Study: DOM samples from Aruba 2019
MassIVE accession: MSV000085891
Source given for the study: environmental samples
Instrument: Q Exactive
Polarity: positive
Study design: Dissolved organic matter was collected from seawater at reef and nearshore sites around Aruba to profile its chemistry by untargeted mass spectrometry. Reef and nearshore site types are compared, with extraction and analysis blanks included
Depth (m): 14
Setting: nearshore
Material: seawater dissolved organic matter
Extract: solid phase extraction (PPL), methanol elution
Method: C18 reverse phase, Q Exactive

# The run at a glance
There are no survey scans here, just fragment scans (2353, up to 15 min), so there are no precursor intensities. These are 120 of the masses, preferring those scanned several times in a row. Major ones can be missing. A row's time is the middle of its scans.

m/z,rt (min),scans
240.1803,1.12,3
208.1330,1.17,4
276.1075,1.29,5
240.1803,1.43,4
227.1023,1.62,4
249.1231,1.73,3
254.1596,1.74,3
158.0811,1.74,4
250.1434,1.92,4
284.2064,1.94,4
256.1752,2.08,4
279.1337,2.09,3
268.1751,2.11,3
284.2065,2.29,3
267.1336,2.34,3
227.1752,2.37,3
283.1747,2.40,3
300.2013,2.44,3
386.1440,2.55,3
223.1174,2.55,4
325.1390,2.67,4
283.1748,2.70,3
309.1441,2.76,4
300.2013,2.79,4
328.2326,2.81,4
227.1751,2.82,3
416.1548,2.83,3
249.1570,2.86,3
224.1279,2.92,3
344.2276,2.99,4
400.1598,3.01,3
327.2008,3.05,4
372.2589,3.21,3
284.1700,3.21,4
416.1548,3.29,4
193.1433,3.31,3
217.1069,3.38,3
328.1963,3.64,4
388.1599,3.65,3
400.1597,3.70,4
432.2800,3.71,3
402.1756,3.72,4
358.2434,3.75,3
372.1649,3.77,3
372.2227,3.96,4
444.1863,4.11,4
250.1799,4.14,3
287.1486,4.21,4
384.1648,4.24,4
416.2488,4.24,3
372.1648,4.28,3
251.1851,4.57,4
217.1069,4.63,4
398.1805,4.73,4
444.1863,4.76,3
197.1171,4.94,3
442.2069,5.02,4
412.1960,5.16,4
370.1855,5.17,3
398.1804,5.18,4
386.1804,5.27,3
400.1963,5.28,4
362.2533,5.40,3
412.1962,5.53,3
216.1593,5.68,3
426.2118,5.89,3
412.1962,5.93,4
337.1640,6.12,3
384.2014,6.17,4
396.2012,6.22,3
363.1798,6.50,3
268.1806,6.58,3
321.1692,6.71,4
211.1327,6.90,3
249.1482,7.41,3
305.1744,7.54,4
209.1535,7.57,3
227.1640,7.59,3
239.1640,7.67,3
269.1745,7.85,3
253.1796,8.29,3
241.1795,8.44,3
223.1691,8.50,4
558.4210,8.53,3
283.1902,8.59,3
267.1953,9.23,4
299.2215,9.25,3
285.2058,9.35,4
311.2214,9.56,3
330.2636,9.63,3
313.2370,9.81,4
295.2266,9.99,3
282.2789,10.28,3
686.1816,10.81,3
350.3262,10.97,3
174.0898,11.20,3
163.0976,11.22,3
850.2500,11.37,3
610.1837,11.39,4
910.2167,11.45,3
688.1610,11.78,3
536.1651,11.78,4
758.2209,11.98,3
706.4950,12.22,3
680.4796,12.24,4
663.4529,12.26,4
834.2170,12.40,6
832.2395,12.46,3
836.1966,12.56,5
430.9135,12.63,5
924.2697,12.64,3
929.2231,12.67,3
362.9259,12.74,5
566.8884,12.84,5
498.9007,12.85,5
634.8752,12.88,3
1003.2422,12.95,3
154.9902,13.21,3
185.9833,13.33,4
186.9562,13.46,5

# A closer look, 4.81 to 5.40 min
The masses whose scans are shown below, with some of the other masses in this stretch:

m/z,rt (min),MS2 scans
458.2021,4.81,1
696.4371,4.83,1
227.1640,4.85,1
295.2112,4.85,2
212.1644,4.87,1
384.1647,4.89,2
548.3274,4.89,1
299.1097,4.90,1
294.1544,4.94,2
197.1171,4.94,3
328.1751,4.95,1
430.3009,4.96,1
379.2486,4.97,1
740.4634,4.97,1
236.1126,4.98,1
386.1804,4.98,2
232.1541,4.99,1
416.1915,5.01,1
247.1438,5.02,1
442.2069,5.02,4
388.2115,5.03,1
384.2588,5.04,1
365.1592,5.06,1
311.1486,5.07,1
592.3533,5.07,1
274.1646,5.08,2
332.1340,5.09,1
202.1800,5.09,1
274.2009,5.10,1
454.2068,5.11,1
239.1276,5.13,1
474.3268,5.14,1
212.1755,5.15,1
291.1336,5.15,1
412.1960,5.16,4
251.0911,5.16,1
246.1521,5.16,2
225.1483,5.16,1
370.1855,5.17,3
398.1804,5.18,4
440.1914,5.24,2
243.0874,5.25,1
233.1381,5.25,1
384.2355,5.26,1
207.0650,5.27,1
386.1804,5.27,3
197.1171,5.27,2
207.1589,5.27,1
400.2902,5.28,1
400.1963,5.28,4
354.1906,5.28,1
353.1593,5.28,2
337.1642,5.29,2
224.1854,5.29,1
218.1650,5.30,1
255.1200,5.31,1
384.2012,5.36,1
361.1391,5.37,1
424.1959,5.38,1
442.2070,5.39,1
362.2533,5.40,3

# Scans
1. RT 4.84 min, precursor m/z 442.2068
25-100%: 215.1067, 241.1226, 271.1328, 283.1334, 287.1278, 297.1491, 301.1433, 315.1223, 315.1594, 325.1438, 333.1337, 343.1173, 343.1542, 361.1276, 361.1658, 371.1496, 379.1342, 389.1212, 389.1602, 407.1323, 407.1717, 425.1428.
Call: Ion C21H32NO9+, likely [M+NH4]+ of C21H28O9; structure open.
Assigned peaks: m/z 215.1067 C14H15O2+; m/z 241.1226 C16H17O2+; m/z 283.1334 C18H19O3+; m/z 297.1491 C19H21O3+; m/z 301.1433 C18H21O4+; m/z 315.1223 C18H19O5+; m/z 315.1594 C19H23O4+; m/z 325.1438 C20H21O4+; m/z 333.1337 C18H21O6+; m/z 343.1173 C19H19O6+; m/z 343.1542 C20H23O5+; m/z 361.1276 C19H21O7+; m/z 361.1658 C20H25O6+; m/z 371.1496 C21H23O6+; m/z 389.1602 C21H25O7+ (2 H2O + NH3 lost); m/z 407.1717 C21H27O8+ (H2O + NH3 lost)

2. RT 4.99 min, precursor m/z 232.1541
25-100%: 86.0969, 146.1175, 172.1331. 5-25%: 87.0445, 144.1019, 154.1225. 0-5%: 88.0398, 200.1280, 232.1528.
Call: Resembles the [M+H]+ spectrum of 3-hydroxypentanoyl 2-aminopentanoic acid (CCCC(NC(=O)CC(O)CC)C(=O)O, m/z 218.1387); the precursor differs by +CH2. That gives C11H21NO4 ([M+H]+). Probably one more CH2 (methylated form or homolog); the site is not known.
Assigned peaks: m/z 86.0969 C5H12N+ (C6H10O4 lost); m/z 87.0445 C4H7O2+ (C7H15NO2 lost); m/z 88.0398 C3H6NO2+ (C8H16O2 lost); m/z 144.1019 C7H14NO2+ (C4H8O2 lost); m/z 146.1175 C7H16NO2+ (C4H6O2 lost); m/z 154.1225 C9H16NO+ (C2H6O3 lost); m/z 172.1331 C9H18NO2+ (C2H4O2 lost); m/z 200.1280 C10H18NO3+ (CH4O lost); m/z 232.1528 precursor

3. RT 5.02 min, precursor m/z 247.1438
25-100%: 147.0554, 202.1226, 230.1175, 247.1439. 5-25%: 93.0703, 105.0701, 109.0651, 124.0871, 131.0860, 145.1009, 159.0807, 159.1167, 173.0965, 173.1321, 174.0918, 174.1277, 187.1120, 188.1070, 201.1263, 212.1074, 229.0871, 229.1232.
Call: Composition C14H19N2O2+; not identified further.
Assigned peaks: m/z 93.0703 C7H9+ (C7H10N2O2 lost); m/z 105.0701 C8H9+ (C6H10N2O2 lost); m/z 109.0651 C7H9O+ (C7H10N2O lost); m/z 131.0860 C10H11+ (C4H8N2O2 lost); m/z 145.1009 C11H13+ (C3H6N2O2 lost); m/z 147.0554 C8H7N2O+ (C6H12O lost); m/z 159.0807 C11H11O+ (C3H8N2O lost); m/z 159.1167 C12H15+ (C2H4N2O2 lost); m/z 173.0965 C12H13O+ (C2H6N2O lost); m/z 173.1321 C13H17+ (CH2N2O2 lost); m/z 174.0918 C11H12NO+ (C3H7NO lost); m/z 174.1277 C12H16N+ (C2H3NO2 lost); m/z 187.1120 C13H15O+ (CH4N2O lost); m/z 188.1070 C12H14NO+ (C2H5NO lost); m/z 202.1226 C13H16NO+ (CH3NO lost); m/z 212.1074 C14H14NO+ (H2O + NH3 lost); m/z 230.1175 C14H16NO2+ (NH3 lost); m/z 247.1439 precursor

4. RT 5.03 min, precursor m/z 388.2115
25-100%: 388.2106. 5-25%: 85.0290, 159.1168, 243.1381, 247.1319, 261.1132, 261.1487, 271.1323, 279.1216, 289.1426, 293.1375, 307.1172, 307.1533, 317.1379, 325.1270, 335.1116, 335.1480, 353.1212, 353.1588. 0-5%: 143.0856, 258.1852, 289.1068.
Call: Ion formula probably C22H30NO5+.
Assigned peaks: m/z 85.0290 C4H5O2+; m/z 143.0856 C11H11+; m/z 159.1168 C12H15+; m/z 243.1381 C16H19O2+ (C6H11NO3 lost); m/z 258.1852 C17H24NO+ (C5H6O4 lost); m/z 261.1132 C15H17O4+ (C7H13NO lost); m/z 261.1487 C16H21O3+ (C6H9NO2 lost); m/z 289.1068 C16H17O5+ (C6H13N lost); m/z 317.1379 C18H21O5+ (C4H9N lost); m/z 388.2106 precursor

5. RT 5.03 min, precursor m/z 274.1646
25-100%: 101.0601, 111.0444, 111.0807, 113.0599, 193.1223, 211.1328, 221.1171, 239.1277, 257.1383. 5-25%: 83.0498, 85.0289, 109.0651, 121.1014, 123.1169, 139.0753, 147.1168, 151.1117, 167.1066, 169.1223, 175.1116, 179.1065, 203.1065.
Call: Composition C13H24NO5+; not identified further.
Assigned peaks: m/z 83.0498 C5H7O+ (C8H17NO4 lost); m/z 85.0289 C4H5O2+ (C9H19NO3 lost); m/z 101.0601 C5H9O2+ (C8H15NO3 lost); m/z 109.0651 C7H9O+ (C6H15NO4 lost); m/z 111.0444 C6H7O2+ (C7H17NO3 lost); m/z 111.0807 C7H11O+ (C6H13NO4 lost); m/z 113.0599 C6H9O2+ (C7H15NO3 lost); m/z 121.1014 C9H13+ (C4H11NO5 lost); m/z 123.1169 C9H15+ (C4H9NO5 lost); m/z 139.0753 C8H11O2+ (C5H13NO3 lost); m/z 147.1168 C11H15+; m/z 151.1117 C10H15O+ (C3H9NO4 lost); m/z 167.1066 C10H15O2+ (C3H9NO3 lost); m/z 169.1223 C10H17O2+ (C3H7NO3 lost); m/z 175.1116 C12H15O+; m/z 179.1065 C11H15O2+; m/z 193.1223 C12H17O2+; m/z 203.1065 C13H15O2+; m/z 211.1328 C12H19O3+ (CH5NO2 lost); m/z 221.1171 C13H17O3+ (2 H2O + NH3 lost); m/z 239.1277 C13H19O4+ (H2O + NH3 lost); m/z 257.1383 C13H21O5+ (NH3 lost)

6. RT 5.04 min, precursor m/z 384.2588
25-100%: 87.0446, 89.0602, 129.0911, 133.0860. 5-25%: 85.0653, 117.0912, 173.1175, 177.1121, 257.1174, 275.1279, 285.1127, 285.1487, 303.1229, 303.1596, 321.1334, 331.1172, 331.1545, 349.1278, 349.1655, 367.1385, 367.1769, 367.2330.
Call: Ion C17H38NO8+, likely [M+NH4]+ of C17H34O8; structure open. Class: Organooxygen compounds.
Assigned peaks: m/z 85.0653 C5H9O+; m/z 87.0446 C4H7O2+; m/z 89.0602 C4H9O2+; m/z 117.0912 C6H13O2+; m/z 129.0911 C7H13O2+; m/z 133.0860 C6H13O3+; m/z 173.1175 C9H17O3+; m/z 177.1121 C8H17O4+; m/z 367.2330 C17H35O8+ (NH3 lost)
Candidates for C17H34O8 [M+NH4]+, with the chance of each: C=CCOCCOCCOCCOCCOCCOCCOCCO: 0.45; C=C(C)OCCOCCOCCOCCOCCOCCOCCO: 0.03; something else: 0.52

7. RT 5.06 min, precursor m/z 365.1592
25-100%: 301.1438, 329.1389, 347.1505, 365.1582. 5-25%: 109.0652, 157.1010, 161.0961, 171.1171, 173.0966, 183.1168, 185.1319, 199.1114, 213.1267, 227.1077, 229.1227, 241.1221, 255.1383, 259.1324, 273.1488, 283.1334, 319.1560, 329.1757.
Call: Composition C19H25O7+; not identified further.
Assigned peaks: m/z 109.0652 C7H9O+; m/z 157.1010 C12H13+; m/z 161.0961 C11H13O+; m/z 171.1171 C13H15+ (C6H10O7 lost); m/z 173.0966 C12H13O+ (C7H12O6 lost); m/z 183.1168 C14H15+ (C5H10O7 lost); m/z 185.1319 C14H17+ (C5H8O7 lost); m/z 199.1114 C14H15O+ (C5H10O6 lost); m/z 227.1077 C15H15O2+ (C4H10O5 lost); m/z 229.1227 C15H17O2+ (C4H8O5 lost); m/z 241.1221 C16H17O2+ (C3H8O5 lost); m/z 255.1383 C17H19O2+ (C2H6O5 lost); m/z 259.1324 C16H19O3+ (C3H6O4 lost); m/z 273.1488 C17H21O3+ (C2H4O4 lost); m/z 283.1334 C18H19O3+; m/z 301.1438 C18H21O4+ (CH2O2 + H2O lost); m/z 329.1389 C19H21O5+ (2 H2O lost); m/z 347.1505 C19H23O6+ (H2O lost); m/z 365.1582 precursor

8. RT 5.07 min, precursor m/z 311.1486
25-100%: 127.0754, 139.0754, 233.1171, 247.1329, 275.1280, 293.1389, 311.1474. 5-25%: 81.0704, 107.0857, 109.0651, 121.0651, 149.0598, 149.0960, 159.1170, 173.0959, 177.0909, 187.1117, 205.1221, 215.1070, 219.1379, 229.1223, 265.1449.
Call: Ion C16H23O6+, likely [M+H]+ of C16H22O6; structure open.
Assigned peaks: m/z 81.0704 C6H9+; m/z 107.0857 C8H11+; m/z 109.0651 C7H9O+; m/z 121.0651 C8H9O+ (C8H14O5 lost); m/z 127.0754 C7H11O2+ (C9H12O4 lost); m/z 139.0754 C8H11O2+ (C8H12O4 lost); m/z 149.0598 C9H9O2+ (C7H14O4 lost); m/z 149.0960 C10H13O+ (C6H10O5 lost); m/z 159.1170 C12H15+ (C4H8O6 lost); m/z 173.0959 C12H13O+ (C4H10O5 lost); m/z 177.0909 C11H13O2+ (C5H10O4 lost); m/z 187.1117 C13H15O+ (C3H8O5 lost); m/z 205.1221 C13H17O2+ (C3H6O4 lost); m/z 215.1070 C14H15O2+; m/z 219.1379 C14H19O2+ (C2H4O4 lost); m/z 229.1223 C15H17O2+; m/z 233.1171 C14H17O3+ (C2H6O3 lost); m/z 247.1329 C15H19O3+ (CH2O2 + H2O lost); m/z 275.1280 C16H19O4+ (2 H2O lost); m/z 293.1389 C16H21O5+ (H2O lost); m/z 311.1474 precursor

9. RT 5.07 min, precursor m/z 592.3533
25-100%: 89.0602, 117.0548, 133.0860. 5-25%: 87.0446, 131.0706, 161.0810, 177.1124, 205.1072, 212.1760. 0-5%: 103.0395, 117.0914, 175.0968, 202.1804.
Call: Ion C25H54NO14+, likely [M+NH4]+ of C25H50O14; structure open. Class: Carboxylic acids and derivatives.
Assigned peaks: m/z 87.0446 C4H7O2+; m/z 89.0602 C4H9O2+; m/z 117.0548 C5H9O3+; m/z 131.0706 C6H11O3+; m/z 133.0860 C6H13O3+; m/z 161.0810 C7H13O4+; m/z 177.1124 C8H17O4+; m/z 202.1804 C11H24NO2+; m/z 205.1072 C9H17O5+
Candidates for C25H50O14 [M+NH4]+, with the chance of each: O=C(O)CCOCCOCCOCCOCCOCCOCCOCCOCCOCCOCCOCCO: 0.13; O=COCCOCCOCCOCCOCCOCCOCCOCCOCCOCCOCCOCCO (in silico): 0.12; COC(=O)COCCOCCOCCOCCOCCOCCOCCOCCOCCOCCOCCO: 0.09; something else: 0.66

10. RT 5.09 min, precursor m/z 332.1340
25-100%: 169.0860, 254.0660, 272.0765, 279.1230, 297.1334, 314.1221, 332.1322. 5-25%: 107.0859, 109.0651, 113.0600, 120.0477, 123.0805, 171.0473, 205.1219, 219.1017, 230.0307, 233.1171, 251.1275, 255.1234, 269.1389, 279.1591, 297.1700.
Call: Small ions: 123.0805 C8H11O+, 113.0600 C6H9O2+, 109.0651 C7H9O+, 107.0859 C8H11+.

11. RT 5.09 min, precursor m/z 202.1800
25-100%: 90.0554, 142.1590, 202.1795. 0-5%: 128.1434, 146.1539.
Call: Ion C11H24NO2+, likely [M+H]+ of C11H23NO2; structure open. Class: Carboxylic acids and derivatives.
Assigned peaks: m/z 90.0554 C3H8NO2+ (C8H16 lost); m/z 128.1434 C8H18N+ (C3H6O2 lost); m/z 142.1590 C9H20N+ (C2H4O2 lost); m/z 146.1539 C8H20NO+ (C3H4O lost); m/z 202.1795 precursor

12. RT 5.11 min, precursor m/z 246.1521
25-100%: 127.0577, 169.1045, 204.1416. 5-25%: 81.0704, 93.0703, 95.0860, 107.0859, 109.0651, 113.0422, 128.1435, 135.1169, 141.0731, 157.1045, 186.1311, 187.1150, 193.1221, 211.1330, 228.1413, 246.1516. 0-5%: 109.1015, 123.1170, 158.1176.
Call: Composition C12H24NO2S+; not identified further.
Assigned peaks: m/z 81.0704 C6H9+ (C6H15NO2S lost); m/z 93.0703 C7H9+; m/z 95.0860 C7H11+ (C5H13NO2S lost); m/z 107.0859 C8H11+; m/z 109.0651 C7H9O+; m/z 109.1015 C8H13+ (C4H11NO2S lost); m/z 113.0422 C6H9S+ (C6H15NO2 lost); m/z 123.1170 C9H15+ (C3H9NO2S lost); m/z 127.0577 C7H11S+ (C5H13NO2 lost); m/z 128.1435 C8H18N+ (C4H6O2S lost); m/z 135.1169 C10H15+; m/z 141.0731 C8H13S+ (C4H11NO2 lost); m/z 157.1045 C9H17S+ (C3H7NO2 lost); m/z 158.1176 C8H16NO2+ (C4H8S lost); m/z 169.1045 C10H17S+ (C2H7NO2 lost); m/z 186.1311 C10H20NS+ (C2H4O2 lost); m/z 187.1150 C10H19OS+ (C2H5NO lost); m/z 204.1416 C10H22NOS+ (C2H2O lost); m/z 228.1413 C12H22NOS+ (H2O lost); m/z 246.1516 precursor

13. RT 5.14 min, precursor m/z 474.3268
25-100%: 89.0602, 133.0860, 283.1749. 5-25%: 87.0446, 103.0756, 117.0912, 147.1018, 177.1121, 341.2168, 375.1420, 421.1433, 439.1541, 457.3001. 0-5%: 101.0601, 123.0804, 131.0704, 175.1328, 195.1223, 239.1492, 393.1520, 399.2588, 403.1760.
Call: Ion C21H48NO10+, likely [M+NH4]+ of C21H44O10; structure open.
Assigned peaks: m/z 87.0446 C4H7O2+; m/z 89.0602 C4H9O2+; m/z 103.0756 C5H11O2+; m/z 117.0912 C6H13O2+; m/z 123.0804 C8H11O+; m/z 133.0860 C6H13O3+; m/z 147.1018 C7H15O3+; m/z 175.1328 C9H19O3+; m/z 177.1121 C8H17O4+; m/z 239.1492 C10H23O6+; m/z 283.1749 C12H27O7+ (C9H21NO3 lost); m/z 341.2168 C15H33O8+ (C6H15NO2 lost); m/z 457.3001 C21H45O10+ (NH3 lost)
Candidates for C21H44O10 [M+NH4]+, with the chance of each: CC(CO)OCC(C)OCC(C)OCCOCCOCCOCCOCCOCCO (in silico): 0.15; CC(O)COC(C)COC(C)COCCOCCOCCOCCOCCOCCO (in silico): 0.04; something else: 0.81

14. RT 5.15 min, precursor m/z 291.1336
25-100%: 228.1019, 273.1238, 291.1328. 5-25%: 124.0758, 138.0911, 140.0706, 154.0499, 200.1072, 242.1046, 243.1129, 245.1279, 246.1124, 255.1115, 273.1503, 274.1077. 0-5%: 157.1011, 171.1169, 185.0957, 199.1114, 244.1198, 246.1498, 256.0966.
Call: Composition C15H19N2O4+; not identified further.
Assigned peaks: m/z 124.0758 C7H10NO+ (C8H9NO3 lost); m/z 138.0911 C8H12NO+ (C7H7NO3 lost); m/z 140.0706 C7H10NO2+ (C8H9NO2 lost); m/z 154.0499 C7H8NO3+ (C8H11NO lost); m/z 157.1011 C12H13+ (C3H6N2O4 lost); m/z 171.1169 C13H15+ (C2H4N2O4 lost); m/z 185.0957 C13H13O+ (C2H6N2O3 lost); m/z 199.1114 C14H15O+ (CH4N2O3 lost); m/z 200.1072 C13H14NO+ (C2H5NO3 lost); m/z 228.1019 C14H14NO2+ (CH5NO2 lost); m/z 242.1046 C14H14N2O2+•; m/z 243.1129 C14H15N2O2+ (CH4O2 lost); m/z 245.1279 C14H17N2O2+ (CH2O2 lost); m/z 246.1124 C14H16NO3+ (CH3NO lost); m/z 256.0966 C15H14NO3+ (H2O + NH3 lost); m/z 273.1238 C15H17N2O3+ (H2O lost); m/z 274.1077 C15H16NO4+ (NH3 lost); m/z 291.1328 precursor

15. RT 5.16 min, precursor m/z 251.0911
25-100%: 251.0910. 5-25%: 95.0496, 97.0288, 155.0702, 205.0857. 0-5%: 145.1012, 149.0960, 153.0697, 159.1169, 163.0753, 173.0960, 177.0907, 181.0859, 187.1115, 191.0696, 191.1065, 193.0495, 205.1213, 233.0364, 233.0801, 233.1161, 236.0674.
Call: Composition C13H15O5+; not identified further.
Assigned peaks: m/z 95.0496 C6H7O+ (C7H8O4 lost); m/z 97.0288 C5H5O2+ (C8H10O3 lost); m/z 145.1012 C11H13+ (C2H2O5 lost); m/z 149.0960 C10H13O+ (C3H2O4 lost); m/z 153.0697 C12H9+; m/z 155.0702 C8H11O3+ (C5H4O2 lost); m/z 163.0753 C10H11O2+ (C3H4O3 lost); m/z 173.0960 C12H13O+ (CH2O4 lost); m/z 177.0907 C11H13O2+ (C2H2O3 lost); m/z 181.0859 C10H13O3+ (C3H2O2 lost); m/z 191.0696 C11H11O3+ (C2H4O2 lost); m/z 193.0495 C10H9O4+ (C3H6O lost); m/z 205.0857 C12H13O3+ (CH2O2 lost); m/z 236.0674 C12H12O5+•; m/z 251.0910 precursor

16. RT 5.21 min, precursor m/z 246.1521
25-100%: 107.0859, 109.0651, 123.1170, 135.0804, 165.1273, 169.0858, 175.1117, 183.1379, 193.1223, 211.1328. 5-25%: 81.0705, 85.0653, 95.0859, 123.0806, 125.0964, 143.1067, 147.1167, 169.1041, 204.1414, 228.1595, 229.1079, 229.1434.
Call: Ion C12H24NO2S+, likely [M+H]+ of C12H23NO2S; structure open. This scan alone may not settle the call.
Assigned peaks: m/z 81.0705 C6H9+ (C6H15NO2S lost); m/z 85.0653 C5H9O+ (C7H15NOS lost); m/z 95.0859 C7H11+ (C5H13NO2S lost); m/z 107.0859 C8H11+; m/z 109.0651 C7H9O+; m/z 123.0806 C8H11O+; m/z 123.1170 C9H15+ (C3H9NO2S lost); m/z 125.0964 C8H13O+ (C4H11NOS lost); m/z 135.0804 C9H11O+; m/z 143.1067 C8H15O2+ (C4H9NS lost); m/z 147.1167 C11H15+; m/z 165.1273 C11H17O+; m/z 169.1041 C10H17S+ (C2H7NO2 lost); m/z 183.1379 C11H19O2+ (CH5NS lost); m/z 204.1414 C10H22NOS+ (C2H2O lost)

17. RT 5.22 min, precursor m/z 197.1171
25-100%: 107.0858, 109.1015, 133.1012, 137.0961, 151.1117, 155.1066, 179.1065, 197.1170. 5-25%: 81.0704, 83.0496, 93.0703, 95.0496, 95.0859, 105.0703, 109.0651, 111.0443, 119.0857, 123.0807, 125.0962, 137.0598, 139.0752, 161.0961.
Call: Composition C11H17O3+; not identified further.
Assigned peaks: m/z 81.0704 C6H9+ (C5H8O3 lost); m/z 83.0496 C5H7O+ (C6H10O2 lost); m/z 93.0703 C7H9+ (C4H8O3 lost); m/z 95.0496 C6H7O+ (C5H10O2 lost); m/z 95.0859 C7H11+ (C4H6O3 lost); m/z 105.0703 C8H9+ (C3H8O3 lost); m/z 107.0858 C8H11+ (C3H6O3 lost); m/z 109.0651 C7H9O+ (C4H8O2 lost); m/z 109.1015 C8H13+ (C3H4O3 lost); m/z 111.0443 C6H7O2+ (C5H10O lost); m/z 119.0857 C9H11+ (C2H6O3 lost); m/z 123.0807 C8H11O+ (C3H6O2 lost); m/z 125.0962 C8H13O+ (C3H4O2 lost); m/z 133.1012 C10H13+ (CH2O2 + H2O lost); m/z 137.0598 C8H9O2+ (C3H8O lost); m/z 137.0961 C9H13O+ (C2H4O2 lost); m/z 139.0752 C8H11O2+ (C3H6O lost); m/z 151.1117 C10H15O+ (CH2O2 lost); m/z 155.1066 C9H15O2+ (C2H2O lost); m/z 161.0961 C11H13O+ (2 H2O lost); m/z 179.1065 C11H15O2+ (H2O lost); m/z 197.1170 precursor

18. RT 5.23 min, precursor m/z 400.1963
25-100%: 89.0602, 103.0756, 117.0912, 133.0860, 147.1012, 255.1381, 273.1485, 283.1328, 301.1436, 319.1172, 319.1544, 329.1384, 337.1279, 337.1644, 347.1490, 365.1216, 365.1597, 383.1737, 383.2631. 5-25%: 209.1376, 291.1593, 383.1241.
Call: Ion C19H30NO8+, likely [M+NH4]+ of C19H26O8; structure open. This scan alone may not settle the call.
Assigned peaks: m/z 89.0602 C4H9O2+; m/z 103.0756 C5H11O2+; m/z 117.0912 C6H13O2+; m/z 133.0860 C6H13O3+; m/z 147.1012 C7H15O3+; m/z 255.1381 C17H19O2+; m/z 273.1485 C17H21O3+; m/z 283.1328 C18H19O3+; m/z 291.1593 C17H23O4+ (C2H7NO4 lost); m/z 301.1436 C18H21O4+; m/z 319.1172 C17H19O6+; m/z 319.1544 C18H23O5+; m/z 329.1384 C19H21O5+; m/z 337.1279 C17H21O7+; m/z 337.1644 C18H25O6+ (CH5NO2 lost); m/z 347.1490 C19H23O6+ (2 H2O + NH3 lost); m/z 365.1597 C19H25O7+ (H2O + NH3 lost)

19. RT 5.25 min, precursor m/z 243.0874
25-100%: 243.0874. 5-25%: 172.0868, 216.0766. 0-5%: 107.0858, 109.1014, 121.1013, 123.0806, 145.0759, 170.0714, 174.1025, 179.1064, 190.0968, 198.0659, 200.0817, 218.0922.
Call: Putatively lumichrome (C12H10N4O2, [M+H]+): Cc1cc2nc3[nH]c(=O)[nH]c(=O)c3nc2cc1C Isomers are not excluded.
Assigned peaks: m/z 172.0868 C10H10N3+ (C2HNO2 lost); m/z 198.0659 C11H8N3O+ (CH3NO lost); m/z 200.0817 C11H10N3O+ (HNCO lost); m/z 216.0766 C11H10N3O2+ (HCN lost); m/z 243.0874 precursor

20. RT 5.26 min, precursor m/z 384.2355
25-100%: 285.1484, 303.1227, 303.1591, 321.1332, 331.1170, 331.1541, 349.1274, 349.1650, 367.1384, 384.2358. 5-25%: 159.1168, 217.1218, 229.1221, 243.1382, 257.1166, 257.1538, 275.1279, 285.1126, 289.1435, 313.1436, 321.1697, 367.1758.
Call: Composition C18H35NNaO6+; not identified further. This ion alone may not settle the call. Much of the strong signal is not assigned to this ion.

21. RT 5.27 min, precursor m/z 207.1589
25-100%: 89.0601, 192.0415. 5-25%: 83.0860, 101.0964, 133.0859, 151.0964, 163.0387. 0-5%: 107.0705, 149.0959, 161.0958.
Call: Triethylene glycol monobutyl ether, CCCCOCCOCCOCCO; C10H22O4, [M+H]+. No standard was run. Class: Organooxygen compounds.
Assigned peaks: m/z 83.0860 C6H11+; m/z 89.0601 C4H9O2+ (*CCOCCO); m/z 101.0964 C6H13O+ (*CCOCCCC); m/z 133.0859 C6H13O3+ (*CCOCCOCCO); m/z 151.0964 C6H15O4+ (*OCCOCCOCCO)
Candidates for C10H22O4 [M+H]+, with the chance of each: Triethylene glycol monobutyl ether, CCCCOCCOCCOCCO: 0.94; something else: 0.06

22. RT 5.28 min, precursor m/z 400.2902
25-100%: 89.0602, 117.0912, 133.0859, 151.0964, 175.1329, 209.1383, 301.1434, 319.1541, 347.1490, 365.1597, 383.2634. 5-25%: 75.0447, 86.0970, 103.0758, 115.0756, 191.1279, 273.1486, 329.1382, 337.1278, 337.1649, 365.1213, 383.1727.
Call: Composition C18H42NO8+; not identified further.
Assigned peaks: m/z 75.0447 C3H7O2+; m/z 89.0602 C4H9O2+; m/z 103.0758 C5H11O2+; m/z 115.0756 C6H11O2+; m/z 117.0912 C6H13O2+; m/z 133.0859 C6H13O3+; m/z 151.0964 C6H15O4+; m/z 175.1329 C9H19O3+; m/z 191.1279 C9H19O4+; m/z 209.1383 C9H21O5+ (C9H21NO3 lost); m/z 383.2634 C18H39O8+ (NH3 lost)

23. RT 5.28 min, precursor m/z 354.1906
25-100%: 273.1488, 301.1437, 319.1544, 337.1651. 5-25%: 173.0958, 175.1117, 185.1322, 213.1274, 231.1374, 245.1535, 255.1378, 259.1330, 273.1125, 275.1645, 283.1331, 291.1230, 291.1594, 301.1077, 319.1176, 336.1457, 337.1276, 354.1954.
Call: Ion C18H28NO6+, likely [M+NH4]+ of C18H24O6; structure open.
Assigned peaks: m/z 173.0958 C12H13O+ (C6H15NO5 lost); m/z 175.1117 C12H15O+ (C6H13NO5 lost); m/z 185.1322 C14H17+ (C4H11NO6 lost); m/z 213.1274 C15H17O+; m/z 231.1374 C15H19O2+ (C3H9NO4 lost); m/z 245.1535 C16H21O2+ (C2H7NO4 lost); m/z 255.1378 C17H19O2+; m/z 259.1330 C16H19O3+; m/z 273.1125 C16H17O4+; m/z 273.1488 C17H21O3+; m/z 275.1645 C17H23O3+ (CH5NO3 lost); m/z 283.1331 C18H19O3+; m/z 291.1230 C16H19O5+; m/z 291.1594 C17H23O4+ (CH5NO2 lost); m/z 301.1437 C18H21O4+ (2 H2O + NH3 lost); m/z 319.1544 C18H23O5+ (H2O + NH3 lost); m/z 337.1651 C18H25O6+ (NH3 lost); m/z 354.1954 precursor

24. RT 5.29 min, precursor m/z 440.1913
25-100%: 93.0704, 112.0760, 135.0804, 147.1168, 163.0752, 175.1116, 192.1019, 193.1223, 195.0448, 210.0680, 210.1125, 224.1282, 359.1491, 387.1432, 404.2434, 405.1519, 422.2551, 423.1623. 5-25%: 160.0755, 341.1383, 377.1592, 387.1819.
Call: Ion formula probably C21H30NO9+.
Assigned peaks: m/z 93.0704 C7H9+; m/z 135.0804 C9H11O+; m/z 147.1168 C11H15+; m/z 160.0755 C10H10NO+; m/z 163.0752 C10H11O2+; m/z 175.1116 C12H15O+; m/z 192.1019 C11H14NO2+; m/z 193.1223 C12H17O2+; m/z 195.0448 C13H7O2+; m/z 210.0680 C14H10O2+•; m/z 210.1125 C11H16NO3+; m/z 224.1282 C12H18NO3+; m/z 341.1383 C20H21O5+; m/z 359.1491 C20H23O6+; m/z 377.1592 C20H25O7+ (CH5NO2 lost); m/z 387.1432 C21H23O7+ (2 H2O + NH3 lost)

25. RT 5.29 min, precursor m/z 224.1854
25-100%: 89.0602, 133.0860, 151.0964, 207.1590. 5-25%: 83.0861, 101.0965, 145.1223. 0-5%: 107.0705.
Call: Appears at about the same time as scan 21, and together they fit one molecule, C10H22O4, as [M+H]+ there and [M+NH4]+ here. Triethylene glycol monobutyl ether, CCCCOCCOCCOCCO; C10H22O4, [M+NH4]+. No standard was run. Class: Organooxygen compounds.
Assigned peaks: m/z 83.0861 C6H11+; m/z 89.0602 C4H9O2+ (*CCOCCO); m/z 101.0965 C6H13O+ (*CCOCCCC); m/z 145.1223 C8H17O2+ (*CCOCCOCCCC); m/z 151.0964 C6H15O4+ (*OCCOCCOCCO); m/z 207.1590 C10H23O4+ (NH3 lost)
Candidates for C10H22O4 [M+NH4]+, with the chance of each: Triethylene glycol monobutyl ether, CCCCOCCOCCOCCO: 0.96; something else: 0.04

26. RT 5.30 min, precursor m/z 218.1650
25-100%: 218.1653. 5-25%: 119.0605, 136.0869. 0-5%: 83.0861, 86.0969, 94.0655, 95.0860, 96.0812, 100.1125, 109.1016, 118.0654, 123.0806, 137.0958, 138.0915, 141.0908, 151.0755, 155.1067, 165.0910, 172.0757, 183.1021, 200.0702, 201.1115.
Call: Ion C13H20N3+, likely [M+H]+ of C13H19N3; structure open.
Assigned peaks: m/z 83.0861 C6H11+ (C7H9N3 lost); m/z 94.0655 C6H8N+ (C7H12N2 lost); m/z 95.0860 C7H11+ (C6H9N3 lost); m/z 100.1125 C6H14N+ (C7H6N2 lost); m/z 109.1016 C8H13+ (C5H7N3 lost); m/z 118.0654 C8H8N+ (C5H12N2 lost); m/z 119.0605 C7H7N2+ (C6H13N lost); m/z 136.0869 C7H10N3+ (C6H10 lost); m/z 218.1653 precursor
Candidates for C13H19N3 [M+H]+, with the chance of each: 2-cyclohexyl-1-phenylguanidine, NC(=NC1CCCCC1)Nc1ccccc1: 0.36; something else: 0.64

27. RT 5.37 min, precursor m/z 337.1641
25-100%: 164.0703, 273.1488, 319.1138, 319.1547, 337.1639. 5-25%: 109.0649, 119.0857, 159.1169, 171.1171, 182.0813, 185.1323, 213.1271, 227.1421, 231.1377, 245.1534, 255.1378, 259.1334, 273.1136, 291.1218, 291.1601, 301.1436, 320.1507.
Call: Comes out with scan 23, and the two masses fit one molecule, C18H24O6, as [M+NH4]+ there and [M+H]+ here. The ion is then C18H25O6+.
Assigned peaks: m/z 109.0649 C7H9O+; m/z 119.0857 C9H11+; m/z 159.1169 C12H15+ (C6H10O6 lost); m/z 171.1171 C13H15+ (C5H10O6 lost); m/z 185.1323 C14H17+ (C4H8O6 lost); m/z 213.1271 C15H17O+ (C3H8O5 lost); m/z 231.1377 C15H19O2+ (C3H6O4 lost); m/z 245.1534 C16H21O2+ (C2H4O4 lost); m/z 255.1378 C17H19O2+; m/z 259.1334 C16H19O3+ (C2H6O3 lost); m/z 273.1136 C16H17O4+; m/z 273.1488 C17H21O3+ (CH2O2 + H2O lost); m/z 291.1601 C17H23O4+ (CH2O2 lost); m/z 301.1436 C18H21O4+ (2 H2O lost); m/z 319.1547 C18H23O5+ (H2O lost); m/z 337.1639 precursor

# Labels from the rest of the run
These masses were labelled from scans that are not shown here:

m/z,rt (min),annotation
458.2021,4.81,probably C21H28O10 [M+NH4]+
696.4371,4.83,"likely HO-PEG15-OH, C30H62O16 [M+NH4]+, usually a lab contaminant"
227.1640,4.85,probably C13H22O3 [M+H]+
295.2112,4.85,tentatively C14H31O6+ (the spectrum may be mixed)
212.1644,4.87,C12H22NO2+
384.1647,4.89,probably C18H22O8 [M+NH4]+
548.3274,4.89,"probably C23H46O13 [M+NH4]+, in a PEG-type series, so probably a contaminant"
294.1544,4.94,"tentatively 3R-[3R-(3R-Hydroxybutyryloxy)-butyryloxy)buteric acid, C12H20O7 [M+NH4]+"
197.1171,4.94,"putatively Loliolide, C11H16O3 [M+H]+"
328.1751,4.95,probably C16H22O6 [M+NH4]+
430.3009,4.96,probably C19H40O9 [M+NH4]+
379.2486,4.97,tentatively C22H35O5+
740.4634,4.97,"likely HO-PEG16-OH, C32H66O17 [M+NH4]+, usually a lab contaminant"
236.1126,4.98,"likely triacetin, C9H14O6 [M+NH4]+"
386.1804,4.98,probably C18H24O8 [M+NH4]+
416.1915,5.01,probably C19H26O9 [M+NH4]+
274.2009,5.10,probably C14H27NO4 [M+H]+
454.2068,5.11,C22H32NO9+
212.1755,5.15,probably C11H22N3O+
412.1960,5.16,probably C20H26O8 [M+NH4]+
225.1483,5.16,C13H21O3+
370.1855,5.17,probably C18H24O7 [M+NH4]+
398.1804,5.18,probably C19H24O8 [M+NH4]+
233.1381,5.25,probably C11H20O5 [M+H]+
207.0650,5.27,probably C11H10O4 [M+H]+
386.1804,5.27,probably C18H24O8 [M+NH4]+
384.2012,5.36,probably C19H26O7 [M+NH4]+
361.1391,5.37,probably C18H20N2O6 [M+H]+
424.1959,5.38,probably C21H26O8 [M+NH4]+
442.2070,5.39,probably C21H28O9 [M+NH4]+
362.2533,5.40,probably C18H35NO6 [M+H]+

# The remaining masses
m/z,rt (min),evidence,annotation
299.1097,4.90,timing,probably [M+Na]+ of the molecule that gives 294.1544 (C12H20O7)
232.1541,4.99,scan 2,probably C11H21NO4 [M+H]+
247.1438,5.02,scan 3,C14H19N2O2+
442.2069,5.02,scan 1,probably C21H28O9 [M+NH4]+
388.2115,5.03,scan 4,tentatively C22H30NO5+
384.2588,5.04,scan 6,probably C17H34O8 [M+NH4]+
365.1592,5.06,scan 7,C19H25O7+
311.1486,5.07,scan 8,probably C16H22O6 [M+H]+
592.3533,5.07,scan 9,"probably C25H50O14 [M+NH4]+, in a PEG-type series, so probably a contaminant"
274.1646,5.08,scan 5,C13H24NO5+
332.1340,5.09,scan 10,unknown
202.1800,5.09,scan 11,probably C11H23NO2 [M+H]+
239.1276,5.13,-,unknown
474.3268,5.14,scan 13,probably C21H44O10 [M+NH4]+
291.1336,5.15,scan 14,C15H19N2O4+
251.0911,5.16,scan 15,C13H15O5+
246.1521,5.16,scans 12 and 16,probably C12H23NO2S [M+H]+
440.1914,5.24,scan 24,tentatively C21H30NO9+
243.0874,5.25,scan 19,"putatively lumichrome, C12H10N4O2 [M+H]+"
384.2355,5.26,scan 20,probably C18H35NNaO6+ (the spectrum may be mixed)
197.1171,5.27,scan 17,C11H17O3+
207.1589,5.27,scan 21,"Triethylene glycol monobutyl ether, C10H22O4 [M+H]+, usually a lab contaminant"
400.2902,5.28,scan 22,C18H42NO8+
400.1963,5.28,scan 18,probably C19H26O8 [M+NH4]+
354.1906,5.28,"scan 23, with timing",probably [M+NH4]+ of the molecule that gives 337.1642 (C18H24O6)
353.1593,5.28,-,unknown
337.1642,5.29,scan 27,probably C18H24O6 [M+H]+
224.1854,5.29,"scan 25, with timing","probably [M+NH4]+ of the molecule that gives 207.1589 (Triethylene glycol monobutyl ether), usually a lab contaminant"
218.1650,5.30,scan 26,probably C13H19N3 [M+H]+
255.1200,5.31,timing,probably [M+Na]+ of the molecule that gives 233.1381 (C11H20O5)

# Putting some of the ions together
- At 4.94 min, 2 masses probably come from one molecule, tentatively 3R-[3R-(3R-Hydroxybutyryloxy)-butyryloxy)buteric acid (C12H20O7): 294.1544 [M+NH4]+ and 299.1097 [M+Na]+.
- At 5.25 min, 2 masses probably come from one molecule, C11H20O5: 233.1381 [M+H]+ and 255.1200 [M+Na]+.
- At 5.27 min, 2 masses probably come from one molecule, Triethylene glycol monobutyl ether (C10H22O4), usually a lab contaminant: 207.1589 [M+H]+ and 224.1854 [M+NH4]+.
- At 5.29 min, 2 masses probably come from one molecule, C18H24O6: 337.1642 [M+H]+ and 354.1906 [M+NH4]+.